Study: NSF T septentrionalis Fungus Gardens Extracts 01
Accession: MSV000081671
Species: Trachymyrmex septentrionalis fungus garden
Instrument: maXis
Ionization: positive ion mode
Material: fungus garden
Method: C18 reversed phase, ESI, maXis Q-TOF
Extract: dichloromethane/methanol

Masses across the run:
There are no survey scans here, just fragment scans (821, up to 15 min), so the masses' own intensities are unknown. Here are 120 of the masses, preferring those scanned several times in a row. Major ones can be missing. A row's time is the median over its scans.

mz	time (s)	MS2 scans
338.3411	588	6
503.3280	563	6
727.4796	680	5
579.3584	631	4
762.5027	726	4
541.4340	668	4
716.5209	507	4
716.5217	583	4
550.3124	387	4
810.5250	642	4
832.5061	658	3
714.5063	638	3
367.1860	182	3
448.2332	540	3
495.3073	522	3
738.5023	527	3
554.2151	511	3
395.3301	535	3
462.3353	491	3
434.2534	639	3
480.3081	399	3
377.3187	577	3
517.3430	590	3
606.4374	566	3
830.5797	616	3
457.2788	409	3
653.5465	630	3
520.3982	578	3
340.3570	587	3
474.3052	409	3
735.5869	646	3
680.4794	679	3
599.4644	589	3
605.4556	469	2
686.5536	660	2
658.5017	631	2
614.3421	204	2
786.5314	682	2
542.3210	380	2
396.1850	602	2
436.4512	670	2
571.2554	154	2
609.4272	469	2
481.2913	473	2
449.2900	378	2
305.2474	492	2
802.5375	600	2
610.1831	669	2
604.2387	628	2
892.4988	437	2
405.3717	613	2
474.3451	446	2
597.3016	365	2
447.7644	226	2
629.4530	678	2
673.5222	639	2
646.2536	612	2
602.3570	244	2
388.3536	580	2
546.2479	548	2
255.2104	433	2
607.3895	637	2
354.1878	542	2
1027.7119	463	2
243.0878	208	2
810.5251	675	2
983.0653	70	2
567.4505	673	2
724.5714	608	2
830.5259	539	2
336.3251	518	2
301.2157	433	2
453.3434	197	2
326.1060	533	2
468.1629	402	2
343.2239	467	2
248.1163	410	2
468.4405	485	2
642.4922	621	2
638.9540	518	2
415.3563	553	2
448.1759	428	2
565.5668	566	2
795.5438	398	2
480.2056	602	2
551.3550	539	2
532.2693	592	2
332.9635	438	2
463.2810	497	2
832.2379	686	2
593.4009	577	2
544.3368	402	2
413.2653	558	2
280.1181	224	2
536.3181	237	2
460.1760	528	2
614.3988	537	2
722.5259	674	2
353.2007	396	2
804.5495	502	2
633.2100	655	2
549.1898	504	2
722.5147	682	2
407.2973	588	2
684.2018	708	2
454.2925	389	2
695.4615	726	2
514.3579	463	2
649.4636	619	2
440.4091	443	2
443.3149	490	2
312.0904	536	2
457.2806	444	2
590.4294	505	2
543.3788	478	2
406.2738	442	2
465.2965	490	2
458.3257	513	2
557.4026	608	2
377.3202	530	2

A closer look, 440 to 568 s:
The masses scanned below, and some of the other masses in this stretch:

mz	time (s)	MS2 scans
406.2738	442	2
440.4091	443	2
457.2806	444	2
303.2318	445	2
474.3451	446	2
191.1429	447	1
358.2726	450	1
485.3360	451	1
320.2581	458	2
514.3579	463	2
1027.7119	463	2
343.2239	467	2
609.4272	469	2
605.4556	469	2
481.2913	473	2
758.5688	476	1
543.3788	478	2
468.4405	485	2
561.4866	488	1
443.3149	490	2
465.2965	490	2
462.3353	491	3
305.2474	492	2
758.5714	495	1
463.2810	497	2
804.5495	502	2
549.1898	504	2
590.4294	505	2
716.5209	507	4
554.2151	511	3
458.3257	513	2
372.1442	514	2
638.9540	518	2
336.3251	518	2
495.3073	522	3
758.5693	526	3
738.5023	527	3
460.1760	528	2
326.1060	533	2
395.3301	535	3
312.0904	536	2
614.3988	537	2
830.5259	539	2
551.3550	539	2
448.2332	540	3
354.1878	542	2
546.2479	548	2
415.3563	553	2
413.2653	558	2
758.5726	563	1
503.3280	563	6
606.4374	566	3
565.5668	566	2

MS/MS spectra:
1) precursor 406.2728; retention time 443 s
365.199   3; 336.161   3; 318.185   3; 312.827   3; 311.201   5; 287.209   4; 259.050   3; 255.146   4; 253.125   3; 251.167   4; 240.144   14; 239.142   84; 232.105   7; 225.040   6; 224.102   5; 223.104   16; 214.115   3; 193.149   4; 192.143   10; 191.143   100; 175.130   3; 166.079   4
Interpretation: C27H36NO2+; most likely C27H32O2 as [M+NH4]+. No structure assigned. Class: Benzene and substituted derivatives.
Peaks:
191.143 C13H19O+
239.142 C17H19O+
311.201 C21H27O2+ (C6H9N lost)

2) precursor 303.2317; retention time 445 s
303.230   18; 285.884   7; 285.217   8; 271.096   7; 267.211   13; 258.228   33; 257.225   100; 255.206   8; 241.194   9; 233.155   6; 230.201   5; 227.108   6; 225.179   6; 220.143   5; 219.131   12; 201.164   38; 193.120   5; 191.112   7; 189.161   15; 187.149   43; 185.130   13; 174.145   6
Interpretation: Composition C20H31O2+; not identified further. Class: Prenol lipids.
Peaks:
201.164 C15H21+
241.194 C18H25+ (C2H6O2 lost)
257.225 C19H29+ (CH2O2 lost)
267.211 C20H27+ (2 H2O lost)
303.230 C20H31O2+ (precursor)
Ranked candidates for C20H30O2 [M+H]+:
C=CC1(C)CCC=C2C1CCC1C(C)(C(=O)O)CCCC21C 0.18
(5xi,9xi,13alpha)-Pimara-7,15-dien-18-oic acid, C=CC1(C)CCC2C(=CCC3C(C)(C(=O)O)CCCC23C)C1 0.04
not listed 0.78

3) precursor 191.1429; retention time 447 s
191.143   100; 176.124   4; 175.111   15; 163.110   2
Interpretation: Composition C13H19O+; not identified further.
Peaks:
175.111 C12H15O+ (CH4 lost)
191.143 C13H19O+ (precursor)

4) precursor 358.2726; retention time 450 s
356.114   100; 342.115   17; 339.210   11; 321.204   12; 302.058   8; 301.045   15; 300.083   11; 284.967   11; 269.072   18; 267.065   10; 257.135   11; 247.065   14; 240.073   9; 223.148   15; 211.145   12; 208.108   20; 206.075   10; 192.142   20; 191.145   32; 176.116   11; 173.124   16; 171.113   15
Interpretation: Ion formula probably C23H36NO2+. This scan alone may not settle the call. Much of the strong signal is not assigned to this ion.

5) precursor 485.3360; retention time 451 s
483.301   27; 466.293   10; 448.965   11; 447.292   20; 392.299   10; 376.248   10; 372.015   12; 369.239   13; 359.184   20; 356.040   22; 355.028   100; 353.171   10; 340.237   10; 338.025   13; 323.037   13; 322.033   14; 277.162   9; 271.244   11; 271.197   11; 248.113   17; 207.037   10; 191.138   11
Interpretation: Ion formula probably C29H45N2O4+. This scan alone may not settle the call. Much of the strong signal is not assigned to this ion.

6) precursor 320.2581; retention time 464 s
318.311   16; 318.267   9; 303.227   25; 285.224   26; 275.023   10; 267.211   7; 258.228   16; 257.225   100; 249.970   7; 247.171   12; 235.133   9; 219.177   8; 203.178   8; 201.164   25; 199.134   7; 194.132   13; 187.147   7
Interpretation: Composition C20H34NO2+; not identified further.
Peaks:
201.164 C15H21+
257.225 C19H29+ (CH5NO2 lost)
267.211 C20H27+ (2 H2O + NH3 lost)

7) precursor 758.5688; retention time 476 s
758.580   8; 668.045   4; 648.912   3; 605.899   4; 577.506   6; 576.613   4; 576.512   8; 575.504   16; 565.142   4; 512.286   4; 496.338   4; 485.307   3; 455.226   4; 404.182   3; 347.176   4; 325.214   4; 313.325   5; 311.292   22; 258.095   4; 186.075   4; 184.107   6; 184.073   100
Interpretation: phosphatidylcholine; PC 34:2; C42H80NO8P; [M+H]+.
Peaks:
184.073 C5H15NO4P+
325.214 C15H34O5P+
496.338 C24H51NO7P+
575.504 C37H67O4+

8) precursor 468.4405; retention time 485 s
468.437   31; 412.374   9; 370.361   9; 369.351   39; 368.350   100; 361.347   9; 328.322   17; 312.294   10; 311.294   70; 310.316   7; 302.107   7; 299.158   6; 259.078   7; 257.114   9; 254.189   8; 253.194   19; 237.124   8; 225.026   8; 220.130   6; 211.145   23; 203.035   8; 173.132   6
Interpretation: Composition C29H58NO3+; not identified further.
Peaks:
173.132 C13H17+
311.294 C20H39O2+
328.322 C20H42NO2+
368.350 C23H46NO2+
468.437 C29H58NO3+ (precursor)

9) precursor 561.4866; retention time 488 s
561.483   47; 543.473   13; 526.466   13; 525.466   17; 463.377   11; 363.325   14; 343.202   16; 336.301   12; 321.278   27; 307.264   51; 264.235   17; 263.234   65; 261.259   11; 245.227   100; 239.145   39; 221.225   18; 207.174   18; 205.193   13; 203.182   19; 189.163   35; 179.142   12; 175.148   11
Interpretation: Composition C36H65O4+; not identified further.
Peaks:
175.148 C13H19+
189.163 C14H21+
207.174 C14H23O+
245.227 C18H29+
261.259 C19H33+
307.264 C20H35O2+
321.278 C21H37O2+
363.325 C24H43O2+
463.377 C29H51O4+ (C7H14 lost)
525.466 C36H61O2+ (2 H2O lost)
561.483 C36H65O4+ (precursor)

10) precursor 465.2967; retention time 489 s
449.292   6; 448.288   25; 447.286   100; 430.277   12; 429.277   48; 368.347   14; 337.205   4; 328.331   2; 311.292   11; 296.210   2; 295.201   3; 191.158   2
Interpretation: Composition C28H42NaO4+; not identified further. Another ion of the same compound would help confirm this.
Peaks:
447.286 C28H40NaO3+ (H2O lost)

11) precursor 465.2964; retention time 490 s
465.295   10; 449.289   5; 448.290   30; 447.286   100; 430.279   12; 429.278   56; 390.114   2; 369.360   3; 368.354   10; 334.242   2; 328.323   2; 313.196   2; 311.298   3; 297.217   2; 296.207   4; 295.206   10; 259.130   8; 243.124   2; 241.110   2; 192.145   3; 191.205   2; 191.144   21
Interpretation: Composition C28H42NaO4+; not identified further. Another ion of the same compound would help confirm this.
Peaks:
259.130 C14H20NaO3+
295.206 C21H27O+
447.286 C28H40NaO3+ (H2O lost)
465.295 C28H42NaO4+ (precursor)

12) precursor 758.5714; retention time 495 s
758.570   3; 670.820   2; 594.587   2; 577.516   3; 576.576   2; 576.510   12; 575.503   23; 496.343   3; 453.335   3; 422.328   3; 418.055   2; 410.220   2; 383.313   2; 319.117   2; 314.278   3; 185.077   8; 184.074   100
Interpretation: phosphatidylcholine; PC 34:2; C42H80NO8P; [M+H]+. Only the total of carbons and double bonds is known.
Peaks:
184.074 C5H15NO4P+
575.503 C37H67O4+
576.510 C33H71NO4P+
758.570 C42H81NO8P+ (precursor)

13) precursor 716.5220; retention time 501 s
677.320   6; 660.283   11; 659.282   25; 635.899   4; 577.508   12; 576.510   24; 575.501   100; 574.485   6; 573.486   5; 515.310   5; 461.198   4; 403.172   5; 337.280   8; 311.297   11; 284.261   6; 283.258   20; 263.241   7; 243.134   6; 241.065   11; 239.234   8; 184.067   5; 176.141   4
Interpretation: Lipid: PE 34:2 (C39H74NO8P, [M+H]+).
Peaks:
573.486 C37H65O4+
574.485 C36H64NO4+
575.501 C37H67O4+
576.510 C33H71NO4P+

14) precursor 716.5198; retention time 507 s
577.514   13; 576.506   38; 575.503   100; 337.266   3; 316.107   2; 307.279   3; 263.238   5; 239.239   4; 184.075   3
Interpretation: [M+H]+ of PE 34:2, C39H74NO8P (rule-based lipid annotation).
Peaks:
263.238 C18H31O+
575.503 C37H67O4+

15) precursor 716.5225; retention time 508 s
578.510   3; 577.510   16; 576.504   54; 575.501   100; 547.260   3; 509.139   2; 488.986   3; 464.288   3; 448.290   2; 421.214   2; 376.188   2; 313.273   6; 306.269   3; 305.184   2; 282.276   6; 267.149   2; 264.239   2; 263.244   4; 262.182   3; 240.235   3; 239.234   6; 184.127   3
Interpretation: Fragments are those of a phosphatidylethanolamine. Mass fits PE 34:2, C39H74NO8P, as [M+H]+.
Peaks:
313.273 C19H37O3+
575.501 C37H67O4+

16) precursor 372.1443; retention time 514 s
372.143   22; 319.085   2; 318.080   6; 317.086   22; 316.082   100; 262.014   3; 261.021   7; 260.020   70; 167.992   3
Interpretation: C21H26NOS2+; most likely C21H25NOS2 as [M+H]+. No structure assigned.
Peaks:
260.020 C13H10NOS2+
316.082 C17H18NOS2+ (C4H8 lost)
372.143 C21H26NOS2+ (precursor)
Ranked candidates for C21H25NOS2 [M+H]+:
CC(C)(C)c1cc(Sc2nc3ccccc3s2)cc(C(C)(C)C)c1O (in silico) 0.19
CC(C)(C)c1cc(Sc2nc3ccccc3s2)c(O)c(C(C)(C)C)c1 (in silico) 0.04
not listed 0.77

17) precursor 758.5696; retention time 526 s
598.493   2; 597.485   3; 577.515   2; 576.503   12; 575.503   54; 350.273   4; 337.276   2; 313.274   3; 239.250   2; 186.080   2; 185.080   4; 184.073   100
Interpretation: phosphatidylcholine; PC 34:2; C42H80NO8P; [M+H]+.
Peaks:
184.073 C5H15NO4P+
185.080 C9H13O4+
575.503 C37H67O4+

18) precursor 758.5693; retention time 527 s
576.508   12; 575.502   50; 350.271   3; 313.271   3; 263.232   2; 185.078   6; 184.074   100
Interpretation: [M+H]+ of PC 34:2, C42H80NO8P (rule-based lipid annotation).
Peaks:
184.074 C5H15NO4P+
575.502 C37H67O4+

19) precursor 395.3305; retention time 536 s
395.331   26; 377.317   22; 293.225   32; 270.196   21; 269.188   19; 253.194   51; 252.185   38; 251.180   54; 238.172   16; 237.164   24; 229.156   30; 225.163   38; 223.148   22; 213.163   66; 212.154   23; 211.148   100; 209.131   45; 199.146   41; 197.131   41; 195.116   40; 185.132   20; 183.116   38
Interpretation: Composition C28H43O+; not identified further.
Peaks:
183.116 C14H15+
185.132 C14H17+
195.116 C15H15+
209.131 C16H17+
211.148 C16H19+
213.163 C16H21+
223.148 C17H19+
225.163 C17H21+
237.164 C18H21+
238.172 C18H22+•
251.180 C19H23+
253.194 C19H25+
293.225 C22H29+
395.331 C28H43O+ (precursor)

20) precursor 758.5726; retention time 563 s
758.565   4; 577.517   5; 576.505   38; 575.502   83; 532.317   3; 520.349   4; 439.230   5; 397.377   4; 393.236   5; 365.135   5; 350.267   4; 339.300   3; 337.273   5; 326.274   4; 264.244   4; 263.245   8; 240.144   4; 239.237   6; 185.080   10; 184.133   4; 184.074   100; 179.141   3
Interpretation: Lipid: PC 34:2 (C42H80NO8P, [M+H]+).
Peaks:
239.237 C16H31O+
337.273 C21H37O3+
365.135 C15H26O8P+
575.502 C37H67O4+
577.517 C37H69O4+
758.565 C42H81NO8P+ (precursor)

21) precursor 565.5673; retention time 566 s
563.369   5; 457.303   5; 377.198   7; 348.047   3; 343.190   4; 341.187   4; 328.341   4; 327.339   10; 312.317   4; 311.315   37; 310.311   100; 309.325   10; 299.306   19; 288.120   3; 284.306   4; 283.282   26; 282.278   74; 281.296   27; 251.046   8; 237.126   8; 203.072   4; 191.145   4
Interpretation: C36H73N2O2+; most likely C36H72N2O2 as [M+H]+. No structure assigned.
Peaks:
281.296 C18H37N2+
282.278 C18H36NO+
299.306 C18H39N2O+
309.325 C20H41N2+
310.311 C20H40NO+
Ranked candidates for C36H72N2O2 [M+H]+:
N-[2-(hexadecanoylamino)ethyl]octadecanamide, CCCCCCCCCCCCCCCCCC(=O)NCCNC(=O)CCCCCCCCCCCCCCC 0.60
not listed 0.40

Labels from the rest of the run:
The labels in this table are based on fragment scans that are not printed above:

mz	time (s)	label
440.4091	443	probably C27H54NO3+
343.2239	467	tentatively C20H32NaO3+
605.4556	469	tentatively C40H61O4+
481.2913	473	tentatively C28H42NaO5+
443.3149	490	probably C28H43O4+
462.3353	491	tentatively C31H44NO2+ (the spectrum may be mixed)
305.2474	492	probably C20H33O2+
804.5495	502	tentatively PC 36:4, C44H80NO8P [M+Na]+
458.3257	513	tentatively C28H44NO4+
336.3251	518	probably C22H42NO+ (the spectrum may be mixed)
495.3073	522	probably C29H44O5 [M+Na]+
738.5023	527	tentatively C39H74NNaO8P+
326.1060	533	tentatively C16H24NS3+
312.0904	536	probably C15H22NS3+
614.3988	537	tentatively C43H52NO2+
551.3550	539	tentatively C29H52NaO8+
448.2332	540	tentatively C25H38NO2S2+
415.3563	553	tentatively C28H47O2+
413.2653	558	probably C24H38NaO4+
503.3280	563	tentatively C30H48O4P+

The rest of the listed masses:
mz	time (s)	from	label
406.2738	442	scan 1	probably C27H32O2 [M+NH4]+
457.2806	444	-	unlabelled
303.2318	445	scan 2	C20H31O2+
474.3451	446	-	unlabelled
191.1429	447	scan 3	C13H19O+
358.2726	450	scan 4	tentatively C23H36NO2+ (the spectrum may be mixed)
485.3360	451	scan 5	tentatively C29H45N2O4+ (the spectrum may be mixed)
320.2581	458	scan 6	C20H34NO2+
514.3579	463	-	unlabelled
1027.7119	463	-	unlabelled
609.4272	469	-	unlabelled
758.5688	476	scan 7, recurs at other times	PC 34:2, C42H80NO8P [M+H]+ (perhaps background, or a peak's tail)
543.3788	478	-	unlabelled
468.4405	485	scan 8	C29H58NO3+
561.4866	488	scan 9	C36H65O4+
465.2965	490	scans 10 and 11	probably C28H42NaO4+
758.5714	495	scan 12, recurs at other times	PC 34:2, C42H80NO8P [M+H]+ (perhaps background, or a peak's tail)
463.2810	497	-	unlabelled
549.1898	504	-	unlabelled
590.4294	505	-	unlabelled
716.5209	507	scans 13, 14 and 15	PE 34:2, C39H74NO8P [M+H]+
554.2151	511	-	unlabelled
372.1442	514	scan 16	probably C21H25NOS2 [M+H]+
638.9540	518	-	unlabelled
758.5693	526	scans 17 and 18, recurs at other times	PC 34:2, C42H80NO8P [M+H]+ (perhaps background, or a peak's tail)
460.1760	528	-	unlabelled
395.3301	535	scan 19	C28H43O+
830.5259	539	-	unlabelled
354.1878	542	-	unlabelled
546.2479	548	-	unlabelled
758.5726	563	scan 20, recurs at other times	PC 34:2, C42H80NO8P [M+H]+ (perhaps background, or a peak's tail)
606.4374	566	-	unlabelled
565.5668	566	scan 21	probably C36H72N2O2 [M+H]+